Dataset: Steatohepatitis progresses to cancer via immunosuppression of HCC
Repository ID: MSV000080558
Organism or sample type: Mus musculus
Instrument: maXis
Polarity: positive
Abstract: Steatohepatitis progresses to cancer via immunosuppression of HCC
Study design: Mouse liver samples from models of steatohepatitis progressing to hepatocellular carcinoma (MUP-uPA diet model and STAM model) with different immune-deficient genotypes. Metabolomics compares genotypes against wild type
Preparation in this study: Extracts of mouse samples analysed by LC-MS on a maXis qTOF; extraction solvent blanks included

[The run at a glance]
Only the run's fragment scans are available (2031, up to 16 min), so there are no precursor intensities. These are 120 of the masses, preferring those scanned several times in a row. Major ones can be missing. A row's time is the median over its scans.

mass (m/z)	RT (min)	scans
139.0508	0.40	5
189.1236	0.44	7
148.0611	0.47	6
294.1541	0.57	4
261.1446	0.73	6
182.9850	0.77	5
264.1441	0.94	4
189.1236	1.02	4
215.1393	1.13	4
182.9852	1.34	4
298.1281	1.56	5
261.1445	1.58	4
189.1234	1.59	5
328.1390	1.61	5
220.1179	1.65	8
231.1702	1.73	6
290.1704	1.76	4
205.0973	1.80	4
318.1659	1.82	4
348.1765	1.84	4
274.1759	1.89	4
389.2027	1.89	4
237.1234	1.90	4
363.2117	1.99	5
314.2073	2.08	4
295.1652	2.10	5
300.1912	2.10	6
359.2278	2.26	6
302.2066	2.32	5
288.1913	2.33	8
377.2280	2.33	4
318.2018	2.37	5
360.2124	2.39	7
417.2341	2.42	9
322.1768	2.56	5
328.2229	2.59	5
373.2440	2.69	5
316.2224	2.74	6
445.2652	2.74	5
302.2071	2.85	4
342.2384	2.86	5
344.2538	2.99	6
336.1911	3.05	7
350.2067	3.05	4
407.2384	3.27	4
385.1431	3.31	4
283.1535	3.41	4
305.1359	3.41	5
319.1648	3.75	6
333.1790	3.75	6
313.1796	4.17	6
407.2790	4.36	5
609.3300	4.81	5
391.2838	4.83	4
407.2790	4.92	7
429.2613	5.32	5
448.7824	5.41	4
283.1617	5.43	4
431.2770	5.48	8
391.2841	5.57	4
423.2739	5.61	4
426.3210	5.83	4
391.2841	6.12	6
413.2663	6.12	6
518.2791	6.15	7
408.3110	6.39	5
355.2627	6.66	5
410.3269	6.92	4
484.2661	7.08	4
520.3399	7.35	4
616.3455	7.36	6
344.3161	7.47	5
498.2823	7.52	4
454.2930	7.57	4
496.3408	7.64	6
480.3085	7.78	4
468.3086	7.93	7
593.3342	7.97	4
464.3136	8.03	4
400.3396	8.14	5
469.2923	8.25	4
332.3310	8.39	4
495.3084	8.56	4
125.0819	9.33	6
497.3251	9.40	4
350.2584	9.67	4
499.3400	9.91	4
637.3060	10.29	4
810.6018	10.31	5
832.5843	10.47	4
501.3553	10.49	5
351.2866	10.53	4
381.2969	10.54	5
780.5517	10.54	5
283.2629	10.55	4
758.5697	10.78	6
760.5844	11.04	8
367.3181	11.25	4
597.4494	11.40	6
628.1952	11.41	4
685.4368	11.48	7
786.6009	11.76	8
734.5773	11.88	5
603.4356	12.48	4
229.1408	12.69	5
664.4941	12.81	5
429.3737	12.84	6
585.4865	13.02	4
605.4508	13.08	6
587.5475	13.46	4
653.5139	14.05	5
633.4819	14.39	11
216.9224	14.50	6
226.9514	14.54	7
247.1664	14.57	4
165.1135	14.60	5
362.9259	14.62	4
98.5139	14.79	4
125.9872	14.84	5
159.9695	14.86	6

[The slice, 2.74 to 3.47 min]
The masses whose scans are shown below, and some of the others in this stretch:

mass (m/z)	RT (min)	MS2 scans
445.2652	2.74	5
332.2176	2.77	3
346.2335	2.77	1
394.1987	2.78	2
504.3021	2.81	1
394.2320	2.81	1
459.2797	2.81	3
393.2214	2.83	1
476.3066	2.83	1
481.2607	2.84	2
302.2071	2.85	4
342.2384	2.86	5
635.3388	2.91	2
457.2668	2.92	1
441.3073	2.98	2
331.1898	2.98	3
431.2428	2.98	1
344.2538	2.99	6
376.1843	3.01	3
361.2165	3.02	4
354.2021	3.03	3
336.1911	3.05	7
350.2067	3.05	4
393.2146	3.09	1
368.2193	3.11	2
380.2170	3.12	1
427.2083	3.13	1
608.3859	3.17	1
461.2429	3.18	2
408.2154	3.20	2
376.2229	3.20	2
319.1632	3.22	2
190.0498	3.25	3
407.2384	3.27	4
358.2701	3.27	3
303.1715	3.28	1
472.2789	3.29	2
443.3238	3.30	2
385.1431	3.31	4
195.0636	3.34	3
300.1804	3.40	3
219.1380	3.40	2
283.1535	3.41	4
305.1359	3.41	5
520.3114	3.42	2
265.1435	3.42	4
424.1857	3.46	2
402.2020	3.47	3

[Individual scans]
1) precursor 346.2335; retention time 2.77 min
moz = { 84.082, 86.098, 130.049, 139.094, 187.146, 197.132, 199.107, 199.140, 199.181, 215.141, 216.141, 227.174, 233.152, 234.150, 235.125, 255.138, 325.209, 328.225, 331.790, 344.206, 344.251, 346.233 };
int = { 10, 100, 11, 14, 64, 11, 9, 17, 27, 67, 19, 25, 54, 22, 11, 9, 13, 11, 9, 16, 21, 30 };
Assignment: Ion C16H32N3O5+, likely [M+H]+ of C16H31N3O5; structure open. A better scan would help confirm this.
Peak formulas, by exact mass:
m/z 84.082 C5H10N+
m/z 130.049 C5H8NO3+
m/z 187.146 C9H19N2O2+ (loss of C7H13NO3)
m/z 197.132 C15H17+
m/z 199.107 C9H15N2O3+ (loss of C7H17NO2)
m/z 199.181 C11H23N2O+ (loss of C5H9NO4)
m/z 227.174 C12H23N2O2+ (loss of C4H9NO3)
m/z 233.152 C15H21O2+
m/z 234.150 C14H20NO2+
m/z 328.225 C16H30N3O4+ (loss of H2O)
m/z 346.233 C16H32N3O5+ (precursor)

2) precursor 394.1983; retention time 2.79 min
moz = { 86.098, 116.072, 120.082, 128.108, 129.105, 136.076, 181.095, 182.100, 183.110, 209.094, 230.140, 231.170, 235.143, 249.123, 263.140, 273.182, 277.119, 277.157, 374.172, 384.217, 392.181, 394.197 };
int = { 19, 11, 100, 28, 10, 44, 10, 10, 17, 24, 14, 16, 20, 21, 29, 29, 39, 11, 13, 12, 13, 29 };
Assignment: Ion C19H28N3O6+, likely [M+H]+ of C19H27N3O6; structure open.
Peak formulas, by exact mass:
m/z 120.082 C8H10N+
m/z 128.108 C7H14NO+
m/z 136.076 C8H10NO+
m/z 230.140 C11H20NO4+ (loss of C8H8N2O2)
m/z 231.170 C11H23N2O3+ (loss of C8H5NO3)
m/z 235.143 C13H19N2O2+ (loss of C6H9NO4)
m/z 249.123 C13H17N2O3+ (loss of C6H11NO3)
m/z 263.140 C14H19N2O3+ (loss of C5H9NO3)
m/z 277.119 C14H17N2O4+ (loss of C5H11NO2)
m/z 394.197 C19H28N3O6+ (precursor)

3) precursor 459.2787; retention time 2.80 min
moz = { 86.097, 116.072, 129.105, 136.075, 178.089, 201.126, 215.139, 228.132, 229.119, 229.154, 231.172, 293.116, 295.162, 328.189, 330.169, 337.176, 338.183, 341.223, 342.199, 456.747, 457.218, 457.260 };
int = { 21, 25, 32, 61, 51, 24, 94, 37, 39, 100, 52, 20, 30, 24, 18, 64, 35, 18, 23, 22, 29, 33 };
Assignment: Fragments with one fitting formula: 116.072 C5H10NO2+, 86.097 C5H12N+. Possible markers: 86.097 (leucine or isoleucine immonium). No confident formula. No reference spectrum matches.

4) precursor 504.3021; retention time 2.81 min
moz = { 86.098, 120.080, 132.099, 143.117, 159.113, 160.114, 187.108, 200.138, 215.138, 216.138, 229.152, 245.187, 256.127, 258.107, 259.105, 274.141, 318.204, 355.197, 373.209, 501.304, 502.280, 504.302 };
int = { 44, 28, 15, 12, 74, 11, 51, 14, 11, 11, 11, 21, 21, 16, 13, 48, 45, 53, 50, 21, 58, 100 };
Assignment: Best ion formula, uncertain: C21H46NO12+. This spectrum alone may not be enough to confirm it. Much of the strong signal is not assigned to this ion.

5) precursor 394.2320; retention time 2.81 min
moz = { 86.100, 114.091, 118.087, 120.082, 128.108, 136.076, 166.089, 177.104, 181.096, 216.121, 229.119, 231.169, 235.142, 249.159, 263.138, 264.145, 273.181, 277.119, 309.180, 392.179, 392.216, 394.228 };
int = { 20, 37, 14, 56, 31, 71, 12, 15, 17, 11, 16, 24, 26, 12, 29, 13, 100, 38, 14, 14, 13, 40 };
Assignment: Composition C20H32N3O5+; not identified further. A better scan would help confirm this.
Peak formulas, by exact mass:
m/z 114.091 C6H12NO+
m/z 118.087 C5H12NO2+
m/z 120.082 C8H10N+
m/z 128.108 C7H14NO+
m/z 136.076 C8H10NO+
m/z 177.104 C10H13N2O+
m/z 181.096 C9H13N2O2+
m/z 216.121 C10H18NO4+ (loss of C10H14N2O)
m/z 229.119 C10H17N2O4+ (loss of C10H15NO)
m/z 231.169 C11H23N2O3+ (loss of C9H9NO2)
m/z 249.159 C14H21N2O2+ (loss of C6H11NO3)
m/z 263.138 C14H19N2O3+ (loss of C6H13NO2)
m/z 273.181 C13H25N2O4+ (loss of C7H7NO)
m/z 277.119 C14H17N2O4+ (loss of C6H15NO)
m/z 309.180 C16H25N2O4+ (loss of C4H7NO)
Structure candidates for C20H31N3O5 [M+H]+, most likely first:
Tyr-Val-Leu, CC(C)CC(NC(=O)C(NC(=O)C(N)Cc1ccc(O)cc1)C(C)C)C(=O)O (0.15)
Tyr-Leu-Val, CC(C)CC(NC(=O)C(N)Cc1ccc(O)cc1)C(=O)NC(C(=O)O)C(C)C (0.07)
Tyr-Val-Ile, CCC(C)C(NC(=O)C(NC(=O)C(N)Cc1ccc(O)cc1)C(C)C)C(=O)O (0.06)
Val-Tyr-Ile, CCC(C)C(NC(=O)C(Cc1ccc(O)cc1)NC(=O)C(N)C(C)C)C(=O)O (0.03)
something else (0.69)

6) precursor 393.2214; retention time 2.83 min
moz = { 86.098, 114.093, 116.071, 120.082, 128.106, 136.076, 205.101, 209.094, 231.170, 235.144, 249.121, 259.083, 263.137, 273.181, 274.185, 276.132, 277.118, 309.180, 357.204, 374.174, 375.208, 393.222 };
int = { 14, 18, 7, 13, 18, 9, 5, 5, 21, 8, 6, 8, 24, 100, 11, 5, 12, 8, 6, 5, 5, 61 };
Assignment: Neutral losses: C6H10O5 to 231.170. Fragments with one fitting formula: 116.071 C5H10NO2+, 86.098 C5H12N+. Formula candidates: C17H33N2O8+ 0.24. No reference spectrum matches.

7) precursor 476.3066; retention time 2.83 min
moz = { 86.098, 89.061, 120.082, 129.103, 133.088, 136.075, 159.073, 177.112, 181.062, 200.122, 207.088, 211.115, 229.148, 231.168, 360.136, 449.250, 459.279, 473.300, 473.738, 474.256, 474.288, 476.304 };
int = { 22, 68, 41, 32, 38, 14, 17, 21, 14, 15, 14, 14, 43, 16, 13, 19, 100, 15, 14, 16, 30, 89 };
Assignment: Best ion formula, uncertain: C20H46NO11+.
Peak formulas, by exact mass:
m/z 89.061 C4H9O2+
m/z 177.112 C8H17O4+
m/z 207.088 C8H15O6+
m/z 459.279 C20H43O11+ (loss of NH3)
m/z 476.304 C20H46NO11+ (precursor)

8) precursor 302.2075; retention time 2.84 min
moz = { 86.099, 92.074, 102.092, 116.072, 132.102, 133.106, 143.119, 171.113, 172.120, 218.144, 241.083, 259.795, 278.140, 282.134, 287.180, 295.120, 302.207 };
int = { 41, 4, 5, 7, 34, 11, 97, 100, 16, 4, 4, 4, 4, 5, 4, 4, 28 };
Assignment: Ion C14H28N3O4+, likely [M+H]+ of C14H27N3O4; structure open.
Peak formulas, by exact mass:
m/z 102.092 C5H12NO+
m/z 116.072 C5H10NO2+ (loss of C9H18N2O2)
m/z 132.102 C6H14NO2+ (loss of C8H14N2O2)
m/z 143.119 C7H15N2O+ (loss of C7H13NO3)
m/z 171.113 C8H15N2O2+ (loss of C6H13NO2)
m/z 302.207 C14H28N3O4+ (precursor)
Structure candidates for C14H27N3O4 [M+H]+, most likely first:
Gly-Leu-Ile, CCC(C)C(NC(=O)C(CC(C)C)NC(=O)CN)C(=O)O (0.07)
Gly-Leu-Leu, CC(C)CC(NC(=O)C(CC(C)C)NC(=O)CN)C(=O)O (0.05)
CC(C)CC(N)C(=O)NCC(=O)NC(CC(C)C)C(=O)O (0.04)
Gly-Ile-Leu, CCC(C)C(NC(=O)CN)C(=O)NC(CC(C)C)C(=O)O (0.04)
Gly-Ile-Ile, CCC(C)C(NC(=O)C(NC(=O)CN)C(C)CC)C(=O)O (0.04)
something else (0.76)

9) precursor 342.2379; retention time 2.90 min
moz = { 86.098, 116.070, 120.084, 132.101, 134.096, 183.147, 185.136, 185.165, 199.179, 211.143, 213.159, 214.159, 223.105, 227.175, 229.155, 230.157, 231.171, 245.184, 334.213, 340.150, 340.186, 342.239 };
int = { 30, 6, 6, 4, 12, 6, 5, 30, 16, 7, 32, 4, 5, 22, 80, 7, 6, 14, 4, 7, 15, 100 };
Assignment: Tentatively diprotin A, CCC(C)C(N)C(=O)N1CCCC1C(=O)NC(C(=O)O)C(C)CC or a related isomer (C17H31N3O4, [M+H]+). Likely class: Carboxylic acids and derivatives.
Peak formulas, by exact mass:
m/z 116.070 C5H10NO2+
m/z 132.101 C6H14NO2+
m/z 134.096 C9H12N+
m/z 183.147 C10H19N2O+ (loss of C7H13NO3)
m/z 185.165 C10H21N2O+ (loss of C7H11NO3)
m/z 199.179 C11H23N2O+ (loss of C6H9NO3)
m/z 211.143 C11H19N2O2+ (loss of C6H13NO2)
m/z 213.159 C11H21N2O2+ (loss of C6H11NO2)
m/z 214.159 C15H20N+
m/z 227.175 C12H23N2O2+ (loss of C5H9NO2)
m/z 229.155 C11H21N2O3+ (loss of C6H11NO)
m/z 231.171 C11H23N2O3+ (loss of C6H9NO)
m/z 245.184 C12H25N2O3+ (loss of C5H7NO)
m/z 342.239 C17H32N3O4+ (precursor)
Structure candidates for C17H31N3O4 [M+H]+, most likely first:
diprotin A, CCC(C)C(N)C(=O)N1CCCC1C(=O)NC(C(=O)O)C(C)CC (0.15)
something else (0.85)

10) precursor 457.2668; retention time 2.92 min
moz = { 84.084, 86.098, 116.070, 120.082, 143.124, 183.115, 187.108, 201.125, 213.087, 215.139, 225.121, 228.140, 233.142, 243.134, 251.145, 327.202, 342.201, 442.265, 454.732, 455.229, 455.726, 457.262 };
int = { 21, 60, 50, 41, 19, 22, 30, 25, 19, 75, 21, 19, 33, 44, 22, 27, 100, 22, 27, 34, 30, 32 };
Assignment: Best ion formula, uncertain: C21H37N4O7+.
Peak formulas, by exact mass:
m/z 116.070 C5H10NO2+
m/z 120.082 C8H10N+
m/z 183.115 C14H15+
m/z 187.108 C8H15N2O3+
m/z 201.125 C9H17N2O3+
m/z 213.087 C9H13N2O4+
m/z 215.139 C10H19N2O3+
m/z 228.140 C15H18NO+
m/z 243.134 C11H19N2O4+
m/z 251.145 C18H19O+
m/z 327.202 C15H27N4O4+ (loss of C6H10O3)
m/z 342.201 C16H28N3O5+ (loss of C5H9NO2)
m/z 457.262 C21H37N4O7+ (precursor)

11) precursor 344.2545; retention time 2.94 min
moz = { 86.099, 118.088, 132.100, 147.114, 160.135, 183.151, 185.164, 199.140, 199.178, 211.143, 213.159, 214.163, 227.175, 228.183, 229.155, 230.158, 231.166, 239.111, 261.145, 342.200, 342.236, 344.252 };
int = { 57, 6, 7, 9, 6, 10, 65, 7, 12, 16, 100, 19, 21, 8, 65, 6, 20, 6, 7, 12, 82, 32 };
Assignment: Ion C17H34N3O4+, likely [M+H]+ of C17H33N3O4; structure open.
Peak formulas, by exact mass:
m/z 132.100 C6H14NO2+
m/z 147.114 C6H15N2O2+ (loss of C11H19NO2)
m/z 183.151 C10H19N2O+ (loss of C7H15NO3)
m/z 185.164 C10H21N2O+ (loss of C7H13NO3)
m/z 199.178 C11H23N2O+ (loss of C6H11NO3)
m/z 211.143 C11H19N2O2+ (loss of C6H15NO2)
m/z 213.159 C11H21N2O2+ (loss of C6H13NO2)
m/z 227.175 C12H23N2O2+ (loss of C5H11NO2)
m/z 229.155 C11H21N2O3+ (loss of C6H13NO)
m/z 344.252 C17H34N3O4+ (precursor)

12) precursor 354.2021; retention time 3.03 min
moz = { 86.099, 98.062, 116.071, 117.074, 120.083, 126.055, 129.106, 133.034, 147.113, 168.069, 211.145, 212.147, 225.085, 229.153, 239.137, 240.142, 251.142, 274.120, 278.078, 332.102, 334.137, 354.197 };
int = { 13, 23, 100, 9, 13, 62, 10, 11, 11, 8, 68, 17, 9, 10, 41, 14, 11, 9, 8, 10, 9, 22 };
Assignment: Ion C17H28N3O5+, likely [M+H]+ of C17H27N3O5; structure open. Likely class: Carboxylic acids and derivatives.
Peak formulas, by exact mass:
m/z 116.071 C5H10NO2+
m/z 126.055 C6H8NO2+
m/z 147.113 C6H15N2O2+
m/z 211.145 C11H19N2O2+ (loss of C6H9NO3)
m/z 225.085 C10H13N2O4+ (loss of C7H15NO)
m/z 229.153 C11H21N2O3+ (loss of C6H7NO2)
m/z 239.137 C12H19N2O3+ (loss of C5H9NO2)
m/z 274.120 C14H16N3O3+
Structure candidates for C17H27N3O5 [M+H]+, most likely first:
CCC(C)C(NC(=O)C1CCCN1C=O)C(=O)N1CCCC1C(=O)O (in silico) (0.12)
CC(C)CC(NC(=O)C1CCCN1C=O)C(=O)N1CCCC1C(=O)O (in silico) (0.06)
something else (0.82)

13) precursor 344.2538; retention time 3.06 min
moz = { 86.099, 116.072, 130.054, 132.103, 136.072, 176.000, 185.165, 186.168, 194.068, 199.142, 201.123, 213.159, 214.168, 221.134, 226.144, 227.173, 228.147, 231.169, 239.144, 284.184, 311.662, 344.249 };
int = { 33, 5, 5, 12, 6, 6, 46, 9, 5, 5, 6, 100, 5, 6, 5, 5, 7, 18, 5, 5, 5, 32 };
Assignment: Ion C17H34N3O4+, likely [M+H]+ of C17H33N3O4; structure open. Likely class: Polypeptides.
Peak formulas, by exact mass:
m/z 132.103 C6H14NO2+
m/z 136.072 C3H10N3O3+
m/z 185.165 C10H21N2O+ (loss of C7H13NO3)
m/z 199.142 C10H19N2O2+ (loss of C7H15NO2)
m/z 201.123 C9H17N2O3+ (loss of C8H17NO)
m/z 213.159 C11H21N2O2+ (loss of C6H13NO2)
m/z 226.144 C12H20NO3+ (loss of C5H14N2O)
m/z 231.169 C11H23N2O3+ (loss of C6H11NO)
m/z 284.184 C15H26NO4+ (loss of C2H8N2)

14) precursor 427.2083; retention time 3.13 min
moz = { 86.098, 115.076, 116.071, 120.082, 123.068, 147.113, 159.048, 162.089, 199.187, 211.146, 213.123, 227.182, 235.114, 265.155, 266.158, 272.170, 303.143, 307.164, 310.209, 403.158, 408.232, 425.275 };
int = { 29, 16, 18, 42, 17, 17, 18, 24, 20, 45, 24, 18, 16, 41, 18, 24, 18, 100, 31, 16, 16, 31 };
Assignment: Neutral losses: C6H10O5 to 265.155. Fragments with one fitting formula: 116.071 C5H10NO2+, 86.098 C5H12N+. Possible markers: 86.098 (leucine or isoleucine immonium). No confident formula. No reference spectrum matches.

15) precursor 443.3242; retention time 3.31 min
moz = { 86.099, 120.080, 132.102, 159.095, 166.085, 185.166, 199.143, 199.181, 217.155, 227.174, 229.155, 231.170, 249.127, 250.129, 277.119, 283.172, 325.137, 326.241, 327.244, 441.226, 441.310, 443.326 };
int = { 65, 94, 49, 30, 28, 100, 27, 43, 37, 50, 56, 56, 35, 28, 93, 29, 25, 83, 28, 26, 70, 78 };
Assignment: Ion C22H43N4O5+, likely [M+H]+ of C22H42N4O5; structure open. A better scan would help confirm this.
Peak formulas, by exact mass:
m/z 120.080 C8H10N+
m/z 132.102 C6H14NO2+
m/z 166.085 C9H12NO2+
m/z 185.166 C10H21N2O+
m/z 199.143 C10H19N2O2+
m/z 199.181 C11H23N2O+
m/z 217.155 C10H21N2O3+
m/z 227.174 C12H23N2O2+
m/z 229.155 C11H21N2O3+
m/z 231.170 C11H23N2O3+
m/z 326.241 C17H32N3O3+ (loss of C5H11NO2)
m/z 443.326 C22H43N4O5+ (precursor)

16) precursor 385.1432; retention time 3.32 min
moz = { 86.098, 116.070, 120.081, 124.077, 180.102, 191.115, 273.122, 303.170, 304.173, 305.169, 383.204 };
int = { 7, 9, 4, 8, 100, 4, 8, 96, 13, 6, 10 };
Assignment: Best ion formula, uncertain: C17H25N2O6S+. A better scan would help confirm this.
Peak formulas, by exact mass:
m/z 116.070 C5H10NO2+
m/z 120.081 C8H10N+
m/z 124.077 C7H10NO+
m/z 180.102 C10H14NO2+
m/z 273.122 C15H17N2O3+
m/z 303.170 C17H23N2O3+ (loss of H2O3S)

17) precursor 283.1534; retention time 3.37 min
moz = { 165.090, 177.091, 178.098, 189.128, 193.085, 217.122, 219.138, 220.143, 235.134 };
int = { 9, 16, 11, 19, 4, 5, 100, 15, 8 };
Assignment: Ion C15H23O5+, likely [M+H]+ of C15H22O5; structure open.
Peak formulas, by exact mass:
m/z 165.090 C10H13O2+ (loss of C5H10O3)
m/z 177.091 C11H13O2+ (loss of C4H10O3)
m/z 189.128 C13H17O+ (loss of C2H6O4)
m/z 193.085 C11H13O3+ (loss of C4H10O2)
m/z 217.122 C14H17O2+
m/z 219.138 C14H19O2+ (loss of CH2O2 + H2O)
m/z 235.134 C14H19O3+ (loss of CH4O2)

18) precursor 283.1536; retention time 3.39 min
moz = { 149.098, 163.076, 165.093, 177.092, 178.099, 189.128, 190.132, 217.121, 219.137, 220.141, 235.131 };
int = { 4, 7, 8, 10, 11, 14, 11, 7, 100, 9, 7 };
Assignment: Ion C15H23O5+, likely [M+H]+ of C15H22O5; structure open.
Peak formulas, by exact mass:
m/z 163.076 C10H11O2+ (loss of C5H12O3)
m/z 177.092 C11H13O2+ (loss of C4H10O3)
m/z 189.128 C13H17O+ (loss of C2H6O4)
m/z 217.121 C14H17O2+
m/z 219.137 C14H19O2+ (loss of CH2O2 + H2O)
m/z 235.131 C14H19O3+ (loss of CH4O2)

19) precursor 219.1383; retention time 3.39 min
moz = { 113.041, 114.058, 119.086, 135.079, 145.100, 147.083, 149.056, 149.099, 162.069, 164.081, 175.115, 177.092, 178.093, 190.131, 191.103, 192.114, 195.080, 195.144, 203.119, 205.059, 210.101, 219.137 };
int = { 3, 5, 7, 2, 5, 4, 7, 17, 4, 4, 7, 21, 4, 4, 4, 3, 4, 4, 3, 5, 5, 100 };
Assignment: Best ion formula, uncertain: C14H19O2+.

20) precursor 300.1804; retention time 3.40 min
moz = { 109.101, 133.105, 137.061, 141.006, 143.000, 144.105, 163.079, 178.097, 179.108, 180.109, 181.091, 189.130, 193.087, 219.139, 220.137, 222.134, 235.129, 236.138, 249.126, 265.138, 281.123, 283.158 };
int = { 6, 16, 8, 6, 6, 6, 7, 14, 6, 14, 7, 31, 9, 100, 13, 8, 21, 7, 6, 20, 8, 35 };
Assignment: Comes out with scan 17, and together they fit one molecule, C15H22O5, as [M+H]+ there and [M+NH4]+ here. That would make the ion C15H26NO5+.

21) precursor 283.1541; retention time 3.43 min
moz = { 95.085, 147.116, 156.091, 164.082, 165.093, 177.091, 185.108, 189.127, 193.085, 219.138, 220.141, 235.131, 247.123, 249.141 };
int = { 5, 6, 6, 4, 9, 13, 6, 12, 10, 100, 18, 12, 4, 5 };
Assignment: Ion C15H23O5+, likely [M+H]+ of C15H22O5; structure open.
Peak formulas, by exact mass:
m/z 95.085 C7H11+ (loss of C8H12O5)
m/z 147.116 C11H15+ (loss of C4H8O5)
m/z 177.091 C11H13O2+ (loss of C4H10O3)
m/z 189.127 C13H17O+ (loss of C2H6O4)
m/z 193.085 C11H13O3+ (loss of C4H10O2)
m/z 219.138 C14H19O2+ (loss of CH2O2 + H2O)
m/z 235.131 C14H19O3+ (loss of CH4O2)

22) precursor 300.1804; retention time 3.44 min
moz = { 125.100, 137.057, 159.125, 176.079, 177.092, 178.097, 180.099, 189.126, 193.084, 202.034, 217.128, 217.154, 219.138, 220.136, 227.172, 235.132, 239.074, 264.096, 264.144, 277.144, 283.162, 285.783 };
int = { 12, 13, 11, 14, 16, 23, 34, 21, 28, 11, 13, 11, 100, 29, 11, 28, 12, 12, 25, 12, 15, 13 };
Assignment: Comes out with scan 17, and together they fit one molecule, C15H22O5, as [M+H]+ there and [M+NH4]+ here. The ion is then C15H26NO5+.

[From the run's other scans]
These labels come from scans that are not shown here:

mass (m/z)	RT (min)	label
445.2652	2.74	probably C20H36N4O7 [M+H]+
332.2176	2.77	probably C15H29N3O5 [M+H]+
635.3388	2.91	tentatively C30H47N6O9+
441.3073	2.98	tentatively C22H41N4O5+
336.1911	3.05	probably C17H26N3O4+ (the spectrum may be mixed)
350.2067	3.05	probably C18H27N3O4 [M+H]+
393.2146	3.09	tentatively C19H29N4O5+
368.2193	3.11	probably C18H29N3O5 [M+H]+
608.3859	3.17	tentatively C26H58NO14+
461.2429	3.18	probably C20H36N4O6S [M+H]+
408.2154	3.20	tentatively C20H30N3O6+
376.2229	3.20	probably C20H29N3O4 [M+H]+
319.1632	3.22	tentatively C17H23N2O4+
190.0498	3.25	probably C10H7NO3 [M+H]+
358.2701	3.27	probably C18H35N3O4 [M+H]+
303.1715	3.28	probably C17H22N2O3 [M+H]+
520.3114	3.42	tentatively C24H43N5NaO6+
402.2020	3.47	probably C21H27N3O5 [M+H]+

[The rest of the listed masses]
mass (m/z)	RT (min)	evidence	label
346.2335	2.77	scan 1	probably C16H31N3O5 [M+H]+
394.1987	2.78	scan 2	probably C19H27N3O6 [M+H]+
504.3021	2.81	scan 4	tentatively C21H46NO12+ (the spectrum may be mixed)
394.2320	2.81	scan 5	probably C20H32N3O5+
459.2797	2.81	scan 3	not assigned
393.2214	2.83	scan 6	not assigned
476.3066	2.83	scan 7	tentatively C20H46NO11+
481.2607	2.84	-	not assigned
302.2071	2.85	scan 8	probably C14H27N3O4 [M+H]+
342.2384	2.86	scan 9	tentatively diprotin A or an isomer, C17H31N3O4 [M+H]+
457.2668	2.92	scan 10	tentatively C21H37N4O7+
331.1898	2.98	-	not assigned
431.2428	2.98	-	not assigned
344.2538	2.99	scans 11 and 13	probably C17H33N3O4 [M+H]+
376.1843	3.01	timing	probably [M+Na]+ of the molecule that gives 354.2021 (C17H27N3O5)
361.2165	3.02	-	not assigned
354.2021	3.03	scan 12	probably C17H27N3O5 [M+H]+
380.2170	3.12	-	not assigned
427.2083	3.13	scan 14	not assigned
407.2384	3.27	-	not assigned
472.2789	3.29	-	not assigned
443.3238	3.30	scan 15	probably C22H42N4O5 [M+H]+
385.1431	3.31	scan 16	tentatively C17H25N2O6S+
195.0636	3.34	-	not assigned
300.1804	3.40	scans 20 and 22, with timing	probably [M+NH4]+ of the molecule that gives 283.1535 (C15H22O5)
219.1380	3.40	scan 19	tentatively C14H19O2+
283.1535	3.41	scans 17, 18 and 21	probably C15H22O5 [M+H]+
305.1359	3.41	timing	probably [M+Na]+ of the molecule that gives 283.1535 (C15H22O5)
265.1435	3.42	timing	probably [M+H-H2O]+ of the molecule that gives 283.1535 (C15H22O5)
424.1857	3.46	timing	probably [M+Na]+ of the molecule that gives 402.2020 (C21H27N3O5)

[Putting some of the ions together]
- At 3.03 min, 2 masses probably come from one molecule, C17H27N3O5: 354.2021 [M+H]+ and 376.1843 [M+Na]+.
- At 3.41 min, 4 masses probably come from one molecule, C15H22O5: 283.1535 [M+H]+, 305.1359 [M+Na]+, 300.1804 [M+NH4]+ and 265.1435 [M+H-H2O]+.
- At 3.47 min, 2 masses probably come from one molecule, C21H27N3O5: 402.2020 [M+H]+ and 424.1857 [M+Na]+.